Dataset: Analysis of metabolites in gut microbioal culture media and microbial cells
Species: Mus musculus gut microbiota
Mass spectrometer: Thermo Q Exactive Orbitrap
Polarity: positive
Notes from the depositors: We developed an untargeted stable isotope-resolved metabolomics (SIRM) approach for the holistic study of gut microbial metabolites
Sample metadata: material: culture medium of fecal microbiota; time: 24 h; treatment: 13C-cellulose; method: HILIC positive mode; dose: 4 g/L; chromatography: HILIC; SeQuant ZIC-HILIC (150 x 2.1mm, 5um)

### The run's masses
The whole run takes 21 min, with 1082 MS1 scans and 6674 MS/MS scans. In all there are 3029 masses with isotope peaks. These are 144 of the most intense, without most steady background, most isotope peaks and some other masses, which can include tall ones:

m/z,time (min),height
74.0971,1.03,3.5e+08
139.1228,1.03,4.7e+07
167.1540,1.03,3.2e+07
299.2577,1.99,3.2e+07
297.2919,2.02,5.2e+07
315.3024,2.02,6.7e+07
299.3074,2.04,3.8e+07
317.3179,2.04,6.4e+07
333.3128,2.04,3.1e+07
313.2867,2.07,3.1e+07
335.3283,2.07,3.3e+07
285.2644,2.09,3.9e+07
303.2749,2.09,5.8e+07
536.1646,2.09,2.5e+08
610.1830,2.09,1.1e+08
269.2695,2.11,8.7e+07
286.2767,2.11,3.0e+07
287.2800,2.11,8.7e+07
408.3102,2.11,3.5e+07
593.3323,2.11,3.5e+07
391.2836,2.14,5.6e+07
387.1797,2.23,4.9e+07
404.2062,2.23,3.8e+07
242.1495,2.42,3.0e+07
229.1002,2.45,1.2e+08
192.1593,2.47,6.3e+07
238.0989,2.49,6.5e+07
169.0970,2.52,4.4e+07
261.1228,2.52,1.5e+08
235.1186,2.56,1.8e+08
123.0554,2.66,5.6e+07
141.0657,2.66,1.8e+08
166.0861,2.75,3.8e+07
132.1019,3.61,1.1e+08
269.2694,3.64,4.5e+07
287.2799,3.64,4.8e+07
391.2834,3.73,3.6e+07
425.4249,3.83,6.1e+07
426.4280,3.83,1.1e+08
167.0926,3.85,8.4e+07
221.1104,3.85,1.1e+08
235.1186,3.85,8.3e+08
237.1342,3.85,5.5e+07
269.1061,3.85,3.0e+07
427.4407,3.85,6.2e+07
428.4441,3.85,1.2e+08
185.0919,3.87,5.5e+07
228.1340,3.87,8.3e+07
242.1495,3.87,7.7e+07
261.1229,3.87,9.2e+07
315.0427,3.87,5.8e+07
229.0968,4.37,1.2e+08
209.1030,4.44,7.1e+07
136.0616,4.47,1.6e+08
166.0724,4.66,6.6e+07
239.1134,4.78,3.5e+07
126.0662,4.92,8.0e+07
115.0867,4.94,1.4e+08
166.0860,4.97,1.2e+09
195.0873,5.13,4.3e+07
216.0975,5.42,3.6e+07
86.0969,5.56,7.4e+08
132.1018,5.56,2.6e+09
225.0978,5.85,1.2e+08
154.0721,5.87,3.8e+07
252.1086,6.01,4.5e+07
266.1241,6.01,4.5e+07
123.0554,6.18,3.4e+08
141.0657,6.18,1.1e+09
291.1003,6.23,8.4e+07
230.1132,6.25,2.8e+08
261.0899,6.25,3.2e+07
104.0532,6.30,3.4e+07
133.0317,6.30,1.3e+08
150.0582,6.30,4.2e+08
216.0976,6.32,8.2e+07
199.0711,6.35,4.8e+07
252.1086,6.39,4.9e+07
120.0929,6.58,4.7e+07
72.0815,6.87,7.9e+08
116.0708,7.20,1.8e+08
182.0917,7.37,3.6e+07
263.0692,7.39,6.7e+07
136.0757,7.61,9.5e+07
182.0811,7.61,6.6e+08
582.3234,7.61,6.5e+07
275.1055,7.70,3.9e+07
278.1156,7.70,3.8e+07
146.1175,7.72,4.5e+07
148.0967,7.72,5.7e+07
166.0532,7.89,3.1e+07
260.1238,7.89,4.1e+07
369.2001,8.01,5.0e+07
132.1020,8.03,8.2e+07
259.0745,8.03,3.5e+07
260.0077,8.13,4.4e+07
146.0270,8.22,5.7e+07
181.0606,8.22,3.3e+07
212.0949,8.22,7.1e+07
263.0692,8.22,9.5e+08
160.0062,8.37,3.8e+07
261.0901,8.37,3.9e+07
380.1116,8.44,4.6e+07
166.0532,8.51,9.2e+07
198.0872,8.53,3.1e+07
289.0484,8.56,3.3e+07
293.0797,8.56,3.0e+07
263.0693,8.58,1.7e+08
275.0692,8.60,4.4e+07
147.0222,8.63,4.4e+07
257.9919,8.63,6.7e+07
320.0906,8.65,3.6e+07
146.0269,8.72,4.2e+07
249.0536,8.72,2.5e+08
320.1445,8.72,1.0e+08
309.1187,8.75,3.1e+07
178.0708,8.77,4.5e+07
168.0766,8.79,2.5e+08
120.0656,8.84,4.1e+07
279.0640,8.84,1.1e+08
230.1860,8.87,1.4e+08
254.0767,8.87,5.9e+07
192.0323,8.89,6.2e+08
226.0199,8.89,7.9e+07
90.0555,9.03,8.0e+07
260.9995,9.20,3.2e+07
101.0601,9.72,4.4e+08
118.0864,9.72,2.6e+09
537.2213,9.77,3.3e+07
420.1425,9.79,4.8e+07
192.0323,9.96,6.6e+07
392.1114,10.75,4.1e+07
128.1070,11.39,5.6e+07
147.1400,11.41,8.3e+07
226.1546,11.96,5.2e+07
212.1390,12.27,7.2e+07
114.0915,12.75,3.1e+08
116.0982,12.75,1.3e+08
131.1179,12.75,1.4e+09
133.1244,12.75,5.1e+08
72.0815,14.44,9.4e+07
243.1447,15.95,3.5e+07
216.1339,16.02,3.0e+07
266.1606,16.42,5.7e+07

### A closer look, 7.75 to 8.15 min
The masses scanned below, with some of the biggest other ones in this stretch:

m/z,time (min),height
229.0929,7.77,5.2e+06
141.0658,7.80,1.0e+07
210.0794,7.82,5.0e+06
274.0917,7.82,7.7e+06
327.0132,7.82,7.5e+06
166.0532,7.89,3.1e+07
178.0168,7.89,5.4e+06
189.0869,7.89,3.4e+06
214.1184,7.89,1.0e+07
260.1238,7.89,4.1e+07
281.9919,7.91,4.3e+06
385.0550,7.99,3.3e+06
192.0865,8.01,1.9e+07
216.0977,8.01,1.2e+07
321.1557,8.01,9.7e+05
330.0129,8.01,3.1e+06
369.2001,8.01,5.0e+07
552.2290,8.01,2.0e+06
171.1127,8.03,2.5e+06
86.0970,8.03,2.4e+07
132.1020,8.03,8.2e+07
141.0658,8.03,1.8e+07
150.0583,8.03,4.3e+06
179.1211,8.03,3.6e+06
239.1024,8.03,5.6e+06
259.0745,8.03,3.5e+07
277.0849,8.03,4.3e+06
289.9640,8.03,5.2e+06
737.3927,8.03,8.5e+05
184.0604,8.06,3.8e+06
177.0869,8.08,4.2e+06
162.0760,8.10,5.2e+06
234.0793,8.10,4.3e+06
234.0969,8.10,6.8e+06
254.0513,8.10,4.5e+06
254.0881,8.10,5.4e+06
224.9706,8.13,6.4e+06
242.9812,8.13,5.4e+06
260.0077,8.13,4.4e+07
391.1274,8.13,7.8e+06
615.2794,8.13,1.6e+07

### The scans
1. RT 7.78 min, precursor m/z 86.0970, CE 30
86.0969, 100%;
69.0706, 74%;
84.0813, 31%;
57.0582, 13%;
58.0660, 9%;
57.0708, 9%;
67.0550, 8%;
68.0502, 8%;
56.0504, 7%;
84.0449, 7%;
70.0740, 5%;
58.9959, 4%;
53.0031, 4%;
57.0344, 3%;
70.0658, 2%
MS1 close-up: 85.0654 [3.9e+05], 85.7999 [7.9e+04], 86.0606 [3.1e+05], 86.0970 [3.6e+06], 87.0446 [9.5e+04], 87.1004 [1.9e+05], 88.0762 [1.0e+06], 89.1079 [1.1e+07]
C5H12N+; most likely C5H11N as [M+H]+. No structure assigned. Estimated probability 0.75.
Structure candidates for C5H11N [M+H]+, most likely first:
- 0.19 Piperidine, C1CCNCC1
- 0.06 Cyclopentylamine, NC1CCCC1
- 0.75 none of these
Peak formulas, by exact mass:
- m/z 86.0969 C5H12N+ precursor
- m/z 69.0706 C5H9+ (loss of NH3)
- m/z 58.0660 C3H8N+ (loss of C2H4)
- m/z 57.0708 C4H9+ (loss of CH3N)
- m/z 56.0504 C3H6N+ (loss of C2H6)

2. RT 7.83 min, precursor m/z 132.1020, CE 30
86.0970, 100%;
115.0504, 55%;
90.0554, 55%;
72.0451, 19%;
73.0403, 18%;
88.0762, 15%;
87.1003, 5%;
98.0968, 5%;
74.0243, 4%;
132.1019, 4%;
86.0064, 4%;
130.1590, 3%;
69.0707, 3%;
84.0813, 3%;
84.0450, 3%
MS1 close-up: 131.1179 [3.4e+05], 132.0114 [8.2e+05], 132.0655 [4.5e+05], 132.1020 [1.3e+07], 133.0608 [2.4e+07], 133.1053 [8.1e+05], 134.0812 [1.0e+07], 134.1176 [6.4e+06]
C6H14NO2+; most likely C6H13NO2 as [M+H]+. No structure assigned. Estimated probability 0.99. Likely class: Carboxylic acids and derivatives.
Peak formulas, by exact mass:
- m/z 132.1019 C6H14NO2+ precursor
- m/z 90.0554 C3H8NO2+ (loss of C3H6)
- m/z 88.0762 C4H10NO+ (loss of C2H4O)
- m/z 86.0970 C5H12N+ (loss of CH2O2)
- m/z 74.0243 C2H4NO2+ (loss of C4H10)
- m/z 72.0451 C3H6NO+ (loss of C3H8O)

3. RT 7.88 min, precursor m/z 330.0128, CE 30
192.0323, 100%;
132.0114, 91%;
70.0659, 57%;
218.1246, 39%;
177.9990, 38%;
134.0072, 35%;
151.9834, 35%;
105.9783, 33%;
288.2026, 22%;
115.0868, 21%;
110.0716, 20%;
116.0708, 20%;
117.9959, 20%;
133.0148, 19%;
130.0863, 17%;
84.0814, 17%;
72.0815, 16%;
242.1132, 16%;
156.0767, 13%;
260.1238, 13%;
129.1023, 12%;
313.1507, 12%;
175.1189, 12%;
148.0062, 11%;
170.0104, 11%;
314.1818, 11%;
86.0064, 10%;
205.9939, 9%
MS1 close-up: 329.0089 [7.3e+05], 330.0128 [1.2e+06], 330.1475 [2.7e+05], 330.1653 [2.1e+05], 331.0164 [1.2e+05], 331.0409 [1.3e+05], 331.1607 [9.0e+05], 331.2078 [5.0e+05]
Tentative formulas, best first: C11H13N3O3PS2+ 0.11. Fragments with one fitting formula: 116.0708 C5H10NO2+, 115.0868 C5H11N2O+, 84.0814 C5H10N+, 72.0815 C4H10N+, 70.0659 C4H8N+.

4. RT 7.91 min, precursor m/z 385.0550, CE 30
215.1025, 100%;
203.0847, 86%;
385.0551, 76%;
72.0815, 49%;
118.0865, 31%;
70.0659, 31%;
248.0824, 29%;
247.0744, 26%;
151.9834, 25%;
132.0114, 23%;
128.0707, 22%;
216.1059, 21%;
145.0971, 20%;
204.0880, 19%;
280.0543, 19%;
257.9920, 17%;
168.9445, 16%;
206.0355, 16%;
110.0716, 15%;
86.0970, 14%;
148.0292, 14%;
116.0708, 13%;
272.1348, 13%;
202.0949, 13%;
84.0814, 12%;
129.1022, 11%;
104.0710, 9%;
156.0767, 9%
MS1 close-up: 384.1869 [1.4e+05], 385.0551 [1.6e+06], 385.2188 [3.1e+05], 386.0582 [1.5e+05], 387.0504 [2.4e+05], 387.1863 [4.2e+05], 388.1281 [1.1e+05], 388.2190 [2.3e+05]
Tentative formulas, best first: C11H17N2O11S+ 0.17. Fragments with one fitting formula: 156.0767 C6H10N3O2+, 145.0971 C6H13N2O2+, 118.0865 C5H12NO2+, 116.0708 C5H10NO2+, 104.0710 C4H10NO2+, 86.0970 C5H12N+, 84.0814 C5H10N+, 72.0815 C4H10N+, 70.0659 C4H8N+.

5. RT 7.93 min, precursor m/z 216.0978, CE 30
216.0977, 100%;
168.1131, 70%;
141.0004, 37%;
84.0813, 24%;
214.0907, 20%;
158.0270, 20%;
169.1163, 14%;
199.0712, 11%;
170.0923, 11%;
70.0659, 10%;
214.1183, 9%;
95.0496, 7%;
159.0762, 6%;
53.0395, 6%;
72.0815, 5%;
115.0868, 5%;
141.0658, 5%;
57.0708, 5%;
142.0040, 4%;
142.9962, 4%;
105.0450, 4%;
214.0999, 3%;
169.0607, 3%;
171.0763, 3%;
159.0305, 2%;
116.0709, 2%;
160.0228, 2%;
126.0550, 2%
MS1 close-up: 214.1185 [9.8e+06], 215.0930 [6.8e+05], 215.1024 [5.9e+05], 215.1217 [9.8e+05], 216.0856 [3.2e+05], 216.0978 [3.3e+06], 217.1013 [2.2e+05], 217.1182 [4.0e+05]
Best ion formula, uncertain: C8H14N3O4+. This ion alone may not settle the call.

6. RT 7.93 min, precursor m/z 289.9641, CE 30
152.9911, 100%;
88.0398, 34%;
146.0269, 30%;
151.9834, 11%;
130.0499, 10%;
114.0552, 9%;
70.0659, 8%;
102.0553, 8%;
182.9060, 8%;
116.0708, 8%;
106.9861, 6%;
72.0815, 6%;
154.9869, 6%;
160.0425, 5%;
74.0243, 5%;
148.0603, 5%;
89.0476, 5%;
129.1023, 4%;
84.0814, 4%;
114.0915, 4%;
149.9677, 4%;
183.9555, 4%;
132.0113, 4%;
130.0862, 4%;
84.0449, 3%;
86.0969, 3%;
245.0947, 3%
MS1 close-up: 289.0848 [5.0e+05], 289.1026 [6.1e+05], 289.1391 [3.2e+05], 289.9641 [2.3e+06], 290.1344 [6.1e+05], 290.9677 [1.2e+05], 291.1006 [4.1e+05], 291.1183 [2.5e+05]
Tentative formulas, best first: C5H10NO7P2S+ 0.09. Fragments with one fitting formula: 88.0398 C3H6NO2+, 72.0815 C4H10N+, 70.0659 C4H8N+.

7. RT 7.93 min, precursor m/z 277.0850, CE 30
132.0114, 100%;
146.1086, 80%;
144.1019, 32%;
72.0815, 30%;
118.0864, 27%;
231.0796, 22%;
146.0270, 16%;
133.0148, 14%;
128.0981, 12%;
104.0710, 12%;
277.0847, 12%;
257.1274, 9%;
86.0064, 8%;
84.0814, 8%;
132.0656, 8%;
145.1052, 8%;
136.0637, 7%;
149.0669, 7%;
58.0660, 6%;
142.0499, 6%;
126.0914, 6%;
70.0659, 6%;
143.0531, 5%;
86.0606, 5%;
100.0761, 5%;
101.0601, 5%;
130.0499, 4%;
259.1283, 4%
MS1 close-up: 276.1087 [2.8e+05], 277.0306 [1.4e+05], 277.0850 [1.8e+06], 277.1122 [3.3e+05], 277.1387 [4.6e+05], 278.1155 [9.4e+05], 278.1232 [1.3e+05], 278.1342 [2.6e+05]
C10H17N2O5S+; most likely C10H16N2O5S as [M+H]+. No structure assigned. Estimated probability 0.89. Likely class: Carboxylic acids and derivatives. This scan alone may not settle the call.
Peak formulas, by exact mass:
- m/z 277.0847 C10H17N2O5S+ precursor
- m/z 231.0796 C9H15N2O3S+ (loss of CH2O2)
- m/z 146.0270 C5H8NO2S+
- m/z 144.1019 C7H14NO2+
- m/z 143.0531 C7H11OS+
- m/z 142.0499 C6H8NO3+
- m/z 132.0656 C5H10NO3+
- m/z 132.0114 C4H6NO2S+
- m/z 130.0499 C5H8NO3+
- m/z 126.0914 C7H12NO+
- m/z 118.0864 C5H12NO2+
- m/z 104.0710 C4H10NO2+
- m/z 101.0601 C5H9O2+
- m/z 100.0761 C5H10NO+
- m/z 86.0606 C4H8NO+
- m/z 86.0064 C3H4NS+
- m/z 84.0814 C5H10N+
- m/z 72.0815 C4H10N+
- m/z 70.0659 C4H8N+
- m/z 58.0660 C3H8N+

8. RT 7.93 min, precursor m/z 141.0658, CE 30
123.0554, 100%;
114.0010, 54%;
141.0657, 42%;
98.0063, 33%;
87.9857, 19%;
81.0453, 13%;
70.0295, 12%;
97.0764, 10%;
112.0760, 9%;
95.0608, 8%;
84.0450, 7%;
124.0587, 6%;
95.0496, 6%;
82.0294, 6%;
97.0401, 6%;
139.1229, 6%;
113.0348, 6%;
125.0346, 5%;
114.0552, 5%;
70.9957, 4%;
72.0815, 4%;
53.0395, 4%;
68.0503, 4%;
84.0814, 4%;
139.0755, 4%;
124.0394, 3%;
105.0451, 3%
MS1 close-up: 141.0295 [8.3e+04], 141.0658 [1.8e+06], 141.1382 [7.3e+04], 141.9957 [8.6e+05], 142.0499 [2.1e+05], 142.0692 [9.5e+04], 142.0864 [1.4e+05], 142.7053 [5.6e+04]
C6H9N2O2+; most likely C6H8N2O2 as [M+H]+. No structure assigned. Estimated probability 0.96.
Peak formulas, by exact mass:
- m/z 141.0657 C6H9N2O2+ precursor
- m/z 125.0346 C5H5N2O2+ (loss of CH4)
- m/z 123.0554 C6H7N2O+ (loss of H2O)
- m/z 114.0552 C5H8NO2+ (loss of HCN)
- m/z 113.0348 C4H5N2O2+ (loss of C2H4)
- m/z 97.0764 C5H9N2+ (loss of CO2)
- m/z 97.0401 C4H5N2O+ (loss of C2H4O)
- m/z 95.0608 C5H7N2+ (loss of CH2O2)
- m/z 84.0450 C4H6NO+ (loss of C2H3NO)
- m/z 82.0294 C4H4NO+ (loss of C2H5NO)
- m/z 81.0453 C4H5N2+ (loss of C2H4O2)
- m/z 70.0295 C3H4NO+ (loss of C3H5NO)
- m/z 53.0395 C4H5+ (loss of C2H4N2O2)

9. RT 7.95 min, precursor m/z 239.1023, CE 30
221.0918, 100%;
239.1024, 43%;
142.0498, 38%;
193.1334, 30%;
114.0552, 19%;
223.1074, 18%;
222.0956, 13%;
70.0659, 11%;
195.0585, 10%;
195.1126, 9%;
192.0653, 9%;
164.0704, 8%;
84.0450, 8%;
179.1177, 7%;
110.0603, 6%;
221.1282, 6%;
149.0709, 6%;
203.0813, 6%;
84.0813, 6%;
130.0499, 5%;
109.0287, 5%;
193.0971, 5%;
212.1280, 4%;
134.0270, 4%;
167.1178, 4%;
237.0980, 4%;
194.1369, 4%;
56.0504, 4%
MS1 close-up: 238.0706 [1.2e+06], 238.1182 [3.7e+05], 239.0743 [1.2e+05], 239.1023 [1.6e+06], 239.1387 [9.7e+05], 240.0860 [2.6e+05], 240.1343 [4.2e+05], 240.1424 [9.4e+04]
C11H15N2O4+; most likely C11H14N2O4 as [M+H]+. No structure assigned. Estimated probability 0.82.
Peak formulas, by exact mass:
- m/z 239.1024 C11H15N2O4+ precursor
- m/z 221.0918 C11H13N2O3+ (loss of H2O)
- m/z 203.0813 C11H11N2O2+ (loss of 2 H2O)
- m/z 195.1126 C10H15N2O2+ (loss of CO2)
- m/z 193.0971 C10H13N2O2+ (loss of CH2O2)
- m/z 192.0653 C10H10NO3+ (loss of CH5NO)
- m/z 164.0704 C9H10NO2+ (loss of C2H5NO2)
- m/z 149.0709 C8H9N2O+ (loss of C3H6O3)
- m/z 142.0498 C6H8NO3+ (loss of C5H7NO)
- m/z 130.0499 C5H8NO3+
- m/z 114.0552 C5H8NO2+
- m/z 110.0603 C6H8NO+
- m/z 109.0287 C6H5O2+
- m/z 84.0813 C5H10N+
- m/z 84.0450 C4H6NO+
- m/z 70.0659 C4H8N+

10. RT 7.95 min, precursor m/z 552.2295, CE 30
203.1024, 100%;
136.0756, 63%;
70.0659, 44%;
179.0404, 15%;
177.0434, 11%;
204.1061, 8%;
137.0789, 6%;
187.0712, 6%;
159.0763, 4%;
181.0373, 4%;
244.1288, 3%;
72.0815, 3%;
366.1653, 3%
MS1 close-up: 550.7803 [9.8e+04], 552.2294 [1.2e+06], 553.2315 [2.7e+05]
Tentatively CC(NC(=O)C(N)CC(=O)O)C(=O)NC(Cc1ccc(O)cc1)C(=O)N1CCCC1C(=O)NC(CO)C(=O)O or a related isomer (C24H33N5O10, [M+H]+). Estimated probability 0.51. Likely class: Polypeptides.
Structure candidates for C24H33N5O10 [M+H]+, most likely first:
- 0.24 CC(NC(=O)C(N)CC(=O)O)C(=O)NC(Cc1ccc(O)cc1)C(=O)N1CCCC1C(=O)NC(CO)C(=O)O
- 0.03 NCC(=O)NC(CCC(=O)O)C(=O)NC(Cc1ccc(O)cc1)C(=O)N1CCCC1C(=O)NC(CO)C(=O)O (in silico)
- 0.73 none of these
Peak formulas, by exact mass:
- m/z 203.1024 C8H15N2O4+
- m/z 187.0712 C7H11N2O4+
- m/z 177.0434 C9H7NO3+•
- m/z 159.0763 C6H11N2O3+
- m/z 136.0756 C8H10NO+
- m/z 70.0659 C4H8N+

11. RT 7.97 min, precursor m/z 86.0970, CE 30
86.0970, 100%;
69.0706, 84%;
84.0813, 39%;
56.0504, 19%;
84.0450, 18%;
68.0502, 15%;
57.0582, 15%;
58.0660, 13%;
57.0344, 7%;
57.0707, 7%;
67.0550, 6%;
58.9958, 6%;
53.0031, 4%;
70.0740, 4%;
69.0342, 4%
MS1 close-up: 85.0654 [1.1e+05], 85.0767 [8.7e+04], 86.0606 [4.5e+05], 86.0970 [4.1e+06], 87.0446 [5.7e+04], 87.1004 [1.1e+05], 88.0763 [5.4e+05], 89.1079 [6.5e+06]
Appears at about the same time as scan 2, which has this ion among its fragments, so it may be a piece broken off in the ion source. From this scan alone: C5H12N+; most likely C5H11N as [M+H]+. No structure assigned. Estimated probability 0.75.
Structure candidates for C5H11N [M+H]+, most likely first:
- 0.19 Piperidine, C1CCNCC1
- 0.06 Cyclopentylamine, NC1CCCC1
- 0.75 none of these
Peak formulas, by exact mass:
- m/z 86.0970 C5H12N+ precursor
- m/z 69.0706 C5H9+ (loss of NH3)
- m/z 58.0660 C3H8N+ (loss of C2H4)
- m/z 57.0707 C4H9+ (loss of CH3N)
- m/z 56.0504 C3H6N+ (loss of C2H6)

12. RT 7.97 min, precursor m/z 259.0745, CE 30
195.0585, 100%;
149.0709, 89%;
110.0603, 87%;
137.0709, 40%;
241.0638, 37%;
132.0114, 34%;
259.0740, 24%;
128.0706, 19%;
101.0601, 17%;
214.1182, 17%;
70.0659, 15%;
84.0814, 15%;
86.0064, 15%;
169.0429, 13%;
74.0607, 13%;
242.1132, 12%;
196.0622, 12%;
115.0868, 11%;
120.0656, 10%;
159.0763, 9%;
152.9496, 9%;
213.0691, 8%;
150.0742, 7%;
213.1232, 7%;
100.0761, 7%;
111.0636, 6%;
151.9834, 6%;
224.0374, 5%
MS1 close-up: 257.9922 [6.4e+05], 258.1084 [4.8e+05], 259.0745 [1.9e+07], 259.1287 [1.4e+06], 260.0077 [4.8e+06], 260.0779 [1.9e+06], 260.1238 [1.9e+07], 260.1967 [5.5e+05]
Elutes with scan 7, and the two masses fit one molecule, C10H16N2O5S, as [M+H]+ there and [M+H-H2O]+ here. That would make the ion C10H15N2O4S+.
Peak formulas, by exact mass:
- m/z 259.0740 C10H15N2O4S+ precursor
- m/z 241.0638 C10H13N2O3S+ (loss of H2O)
- m/z 224.0374 C10H10NO3S+ (loss of H2O + NH3)
- m/z 213.0691 C9H13N2O2S+ (loss of CH2O2)
- m/z 195.0585 C9H11N2OS+ (loss of CH2O2 + H2O)
- m/z 169.0429 C7H9N2OS+ (loss of C3H6O3)
- m/z 159.0763 C6H11N2O3+ (loss of C4H4OS)
- m/z 149.0709 C8H9N2O+
- m/z 137.0709 C7H9N2O+
- m/z 132.0114 C4H6NO2S+
- m/z 128.0706 C6H10NO2+
- m/z 120.0656 C4H10NO3+
- m/z 115.0868 C5H11N2O+
- m/z 110.0603 C6H8NO+
- m/z 101.0601 C5H9O2+
- m/z 100.0761 C5H10NO+
- m/z 86.0064 C3H4NS+
- m/z 84.0814 C5H10N+
- m/z 74.0607 C3H8NO+
- m/z 70.0659 C4H8N+

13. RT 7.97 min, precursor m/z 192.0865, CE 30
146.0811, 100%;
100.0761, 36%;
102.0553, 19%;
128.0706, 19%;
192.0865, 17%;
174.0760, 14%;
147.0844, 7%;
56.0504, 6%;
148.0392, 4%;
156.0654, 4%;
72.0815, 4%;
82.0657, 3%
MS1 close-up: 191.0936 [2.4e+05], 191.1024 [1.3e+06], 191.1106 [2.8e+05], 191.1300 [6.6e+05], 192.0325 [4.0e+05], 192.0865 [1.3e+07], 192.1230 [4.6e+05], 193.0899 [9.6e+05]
C7H14NO5+; most likely C7H13NO5 as [M+H]+. No structure assigned. Estimated probability 0.99. Likely class: Carboxylic acids and derivatives.
Structure candidates for C7H13NO5 [M+H]+, most likely first:
- 0.20 CC(NC(C(=O)O)C(C)O)C(=O)O
- 0.80 none of these
Peak formulas, by exact mass:
- m/z 192.0865 C7H14NO5+ precursor
- m/z 174.0760 C7H12NO4+ (loss of H2O)
- m/z 146.0811 C6H12NO3+ (loss of CH2O2)
- m/z 128.0706 C6H10NO2+ (loss of CH2O2 + H2O)
- m/z 102.0553 C4H8NO2+ (loss of C3H6O3)
- m/z 100.0761 C5H10NO+ (loss of C2H4O4)
- m/z 56.0504 C3H6N+

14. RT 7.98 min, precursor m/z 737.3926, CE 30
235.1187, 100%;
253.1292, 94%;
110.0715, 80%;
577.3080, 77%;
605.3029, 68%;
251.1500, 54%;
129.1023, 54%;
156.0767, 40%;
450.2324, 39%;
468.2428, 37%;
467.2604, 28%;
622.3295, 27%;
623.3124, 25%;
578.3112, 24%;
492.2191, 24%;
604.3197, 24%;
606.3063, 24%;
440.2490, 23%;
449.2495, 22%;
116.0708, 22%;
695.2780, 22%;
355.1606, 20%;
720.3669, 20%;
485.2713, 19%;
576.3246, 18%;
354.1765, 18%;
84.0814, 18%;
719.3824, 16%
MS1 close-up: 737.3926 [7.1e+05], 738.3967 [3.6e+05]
Tentative formulas, best first: C31H57N6O14+ 0.16. Mass differences fit NH3 to 720.3669, H2O to 719.3824. Fragments with one fitting formula: 156.0767 C6H10N3O2+, 116.0708 C5H10NO2+, 84.0814 C5H10N+.

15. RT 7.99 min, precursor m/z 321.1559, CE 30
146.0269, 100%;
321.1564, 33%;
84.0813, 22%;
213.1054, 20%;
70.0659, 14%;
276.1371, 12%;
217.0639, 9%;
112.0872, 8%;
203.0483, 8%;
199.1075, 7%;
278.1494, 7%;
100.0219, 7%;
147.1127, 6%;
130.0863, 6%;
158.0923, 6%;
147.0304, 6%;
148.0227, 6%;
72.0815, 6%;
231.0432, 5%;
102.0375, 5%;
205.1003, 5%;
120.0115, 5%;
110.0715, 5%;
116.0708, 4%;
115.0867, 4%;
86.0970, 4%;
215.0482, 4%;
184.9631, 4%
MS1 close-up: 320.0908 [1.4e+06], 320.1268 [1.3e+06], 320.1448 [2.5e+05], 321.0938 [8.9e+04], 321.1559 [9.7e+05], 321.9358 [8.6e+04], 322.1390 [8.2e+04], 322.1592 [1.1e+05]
Fragments with one fitting formula: 158.0923 C6H12N3O2+, 147.1127 C6H15N2O2+, 84.0813 C5H10N+, 72.0815 C4H10N+, 70.0659 C4H8N+.

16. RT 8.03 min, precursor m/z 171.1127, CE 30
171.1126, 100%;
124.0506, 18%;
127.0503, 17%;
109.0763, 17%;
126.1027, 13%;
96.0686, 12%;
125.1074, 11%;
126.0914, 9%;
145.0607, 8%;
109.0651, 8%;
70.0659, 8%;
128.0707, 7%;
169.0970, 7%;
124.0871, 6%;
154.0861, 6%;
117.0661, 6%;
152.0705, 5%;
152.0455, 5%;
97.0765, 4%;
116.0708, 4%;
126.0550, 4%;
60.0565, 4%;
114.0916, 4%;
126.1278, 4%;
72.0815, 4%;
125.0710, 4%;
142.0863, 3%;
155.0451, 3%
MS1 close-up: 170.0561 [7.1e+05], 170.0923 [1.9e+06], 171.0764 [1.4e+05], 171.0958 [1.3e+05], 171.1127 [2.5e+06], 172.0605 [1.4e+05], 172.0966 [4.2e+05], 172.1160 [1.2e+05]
C8H15N2O2+; most likely C8H14N2O2 as [M+H]+. No structure assigned. Estimated probability 0.84.
Peak formulas, by exact mass:
- m/z 171.1126 C8H15N2O2+ precursor
- m/z 154.0861 C8H12NO2+ (loss of NH3)
- m/z 142.0863 C7H12NO2+ (loss of CH3N)
- m/z 128.0707 C6H10NO2+ (loss of C2H5N)
- m/z 127.0503 C5H7N2O2+ (loss of C3H8)
- m/z 126.0914 C7H12NO+ (loss of CH3NO)
- m/z 126.0550 C6H8NO2+ (loss of C2H7N)
- m/z 125.1074 C7H13N2+ (loss of CH2O2)
- m/z 125.0710 C6H9N2O+ (loss of C2H6O)
- m/z 117.0661 C4H9N2O2+ (loss of C4H6)
- m/z 116.0708 C5H10NO2+ (loss of C3H5N)
- m/z 114.0916 C6H12NO+ (loss of C2H3NO)
- m/z 109.0763 C6H9N2+ (loss of C2H6O2)
- m/z 109.0651 C7H9O+ (loss of CH6N2O)
- m/z 97.0765 C5H9N2+ (loss of C3H6O2)
- m/z 72.0815 C4H10N+ (loss of C4H5NO2)
- m/z 70.0659 C4H8N+

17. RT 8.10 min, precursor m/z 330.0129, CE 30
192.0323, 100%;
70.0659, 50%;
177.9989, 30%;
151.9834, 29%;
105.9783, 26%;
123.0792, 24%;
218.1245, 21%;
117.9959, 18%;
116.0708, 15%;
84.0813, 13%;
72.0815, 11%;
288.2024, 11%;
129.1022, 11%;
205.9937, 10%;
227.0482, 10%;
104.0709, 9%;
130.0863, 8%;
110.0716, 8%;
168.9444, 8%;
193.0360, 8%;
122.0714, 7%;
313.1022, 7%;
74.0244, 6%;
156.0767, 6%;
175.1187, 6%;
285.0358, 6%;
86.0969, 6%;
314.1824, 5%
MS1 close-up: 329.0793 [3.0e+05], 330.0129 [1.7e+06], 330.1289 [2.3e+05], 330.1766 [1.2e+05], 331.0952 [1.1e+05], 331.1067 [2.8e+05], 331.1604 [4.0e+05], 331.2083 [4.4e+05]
Tentative formulas, best first: C8H12NO11S+ 0.11. Fragments with one fitting formula: 116.0708 C5H10NO2+, 104.0709 C4H10NO2+, 86.0969 C5H12N+, 84.0813 C5H10N+, 74.0244 C2H4NO2+, 72.0815 C4H10N+, 70.0659 C4H8N+.

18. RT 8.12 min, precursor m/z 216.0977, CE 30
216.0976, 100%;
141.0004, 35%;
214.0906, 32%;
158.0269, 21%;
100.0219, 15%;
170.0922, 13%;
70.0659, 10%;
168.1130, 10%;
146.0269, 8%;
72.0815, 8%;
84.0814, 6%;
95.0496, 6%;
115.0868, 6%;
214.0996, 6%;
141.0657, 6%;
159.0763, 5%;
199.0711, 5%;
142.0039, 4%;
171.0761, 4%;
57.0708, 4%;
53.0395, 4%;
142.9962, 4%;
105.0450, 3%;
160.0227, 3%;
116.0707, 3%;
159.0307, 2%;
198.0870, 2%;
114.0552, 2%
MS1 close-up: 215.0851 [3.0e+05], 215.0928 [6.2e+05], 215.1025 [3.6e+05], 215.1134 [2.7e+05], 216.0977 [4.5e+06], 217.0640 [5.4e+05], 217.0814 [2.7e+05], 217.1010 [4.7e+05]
Ion formula C8H14N3O4+; adduct and structure open. This ion alone may not settle the call.

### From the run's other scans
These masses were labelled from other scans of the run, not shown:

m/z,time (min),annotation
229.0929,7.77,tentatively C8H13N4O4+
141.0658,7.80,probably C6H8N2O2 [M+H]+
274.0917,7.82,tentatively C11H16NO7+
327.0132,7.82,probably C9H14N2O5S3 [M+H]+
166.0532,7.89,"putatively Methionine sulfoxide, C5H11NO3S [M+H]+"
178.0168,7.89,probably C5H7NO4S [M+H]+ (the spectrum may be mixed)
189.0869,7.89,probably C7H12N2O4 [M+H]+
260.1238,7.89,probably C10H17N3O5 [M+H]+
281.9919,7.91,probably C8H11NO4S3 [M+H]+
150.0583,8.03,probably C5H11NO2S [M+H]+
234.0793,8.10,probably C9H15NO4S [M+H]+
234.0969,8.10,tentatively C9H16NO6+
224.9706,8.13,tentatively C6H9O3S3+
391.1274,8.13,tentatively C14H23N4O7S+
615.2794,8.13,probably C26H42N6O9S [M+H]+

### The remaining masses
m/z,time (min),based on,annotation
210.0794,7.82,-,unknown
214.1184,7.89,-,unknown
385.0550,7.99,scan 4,unknown
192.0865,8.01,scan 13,probably C7H13NO5 [M+H]+
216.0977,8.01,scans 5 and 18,tentatively C8H14N3O4+
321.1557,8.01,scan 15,unknown
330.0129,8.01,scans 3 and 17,unknown
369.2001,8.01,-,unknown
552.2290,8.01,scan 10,"tentatively CC(NC(=O)C(N)CC(=O)O)C(=O)NC(Cc1ccc(O)cc1)C(=O)N1CCCC1C(=O)NC(CO)C(=O)O or an isomer, C24H33N5O10 [M+H]+"
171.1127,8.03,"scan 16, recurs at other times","probably C8H14N2O2 [M+H]+ (perhaps background, or a peak's tail)"
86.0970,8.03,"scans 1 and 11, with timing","C5H12N+, probably an in-source fragment of the molecule that gives 132.1020 (C6H13NO2)"
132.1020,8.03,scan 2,probably C6H13NO2 [M+H]+
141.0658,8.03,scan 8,probably C6H8N2O2 [M+H]+
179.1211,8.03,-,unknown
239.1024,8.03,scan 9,probably C11H14N2O4 [M+H]+
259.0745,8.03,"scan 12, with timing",probably [M+H-H2O]+ of the molecule that gives 277.0849 (C10H16N2O5S)
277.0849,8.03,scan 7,probably C10H16N2O5S [M+H]+
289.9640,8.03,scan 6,unknown
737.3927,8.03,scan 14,unknown
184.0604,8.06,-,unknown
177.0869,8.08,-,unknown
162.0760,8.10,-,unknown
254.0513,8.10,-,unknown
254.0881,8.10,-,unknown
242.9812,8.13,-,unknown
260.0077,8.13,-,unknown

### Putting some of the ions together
- At 8.03 min, 2 masses probably come from one molecule, C6H13NO2: 132.1020 [M+H]+ and 86.0970 fragment.
- At 8.03 min, 2 masses probably come from one molecule, C10H16N2O5S: 277.0849 [M+H]+ and 259.0745 [M+H-H2O]+.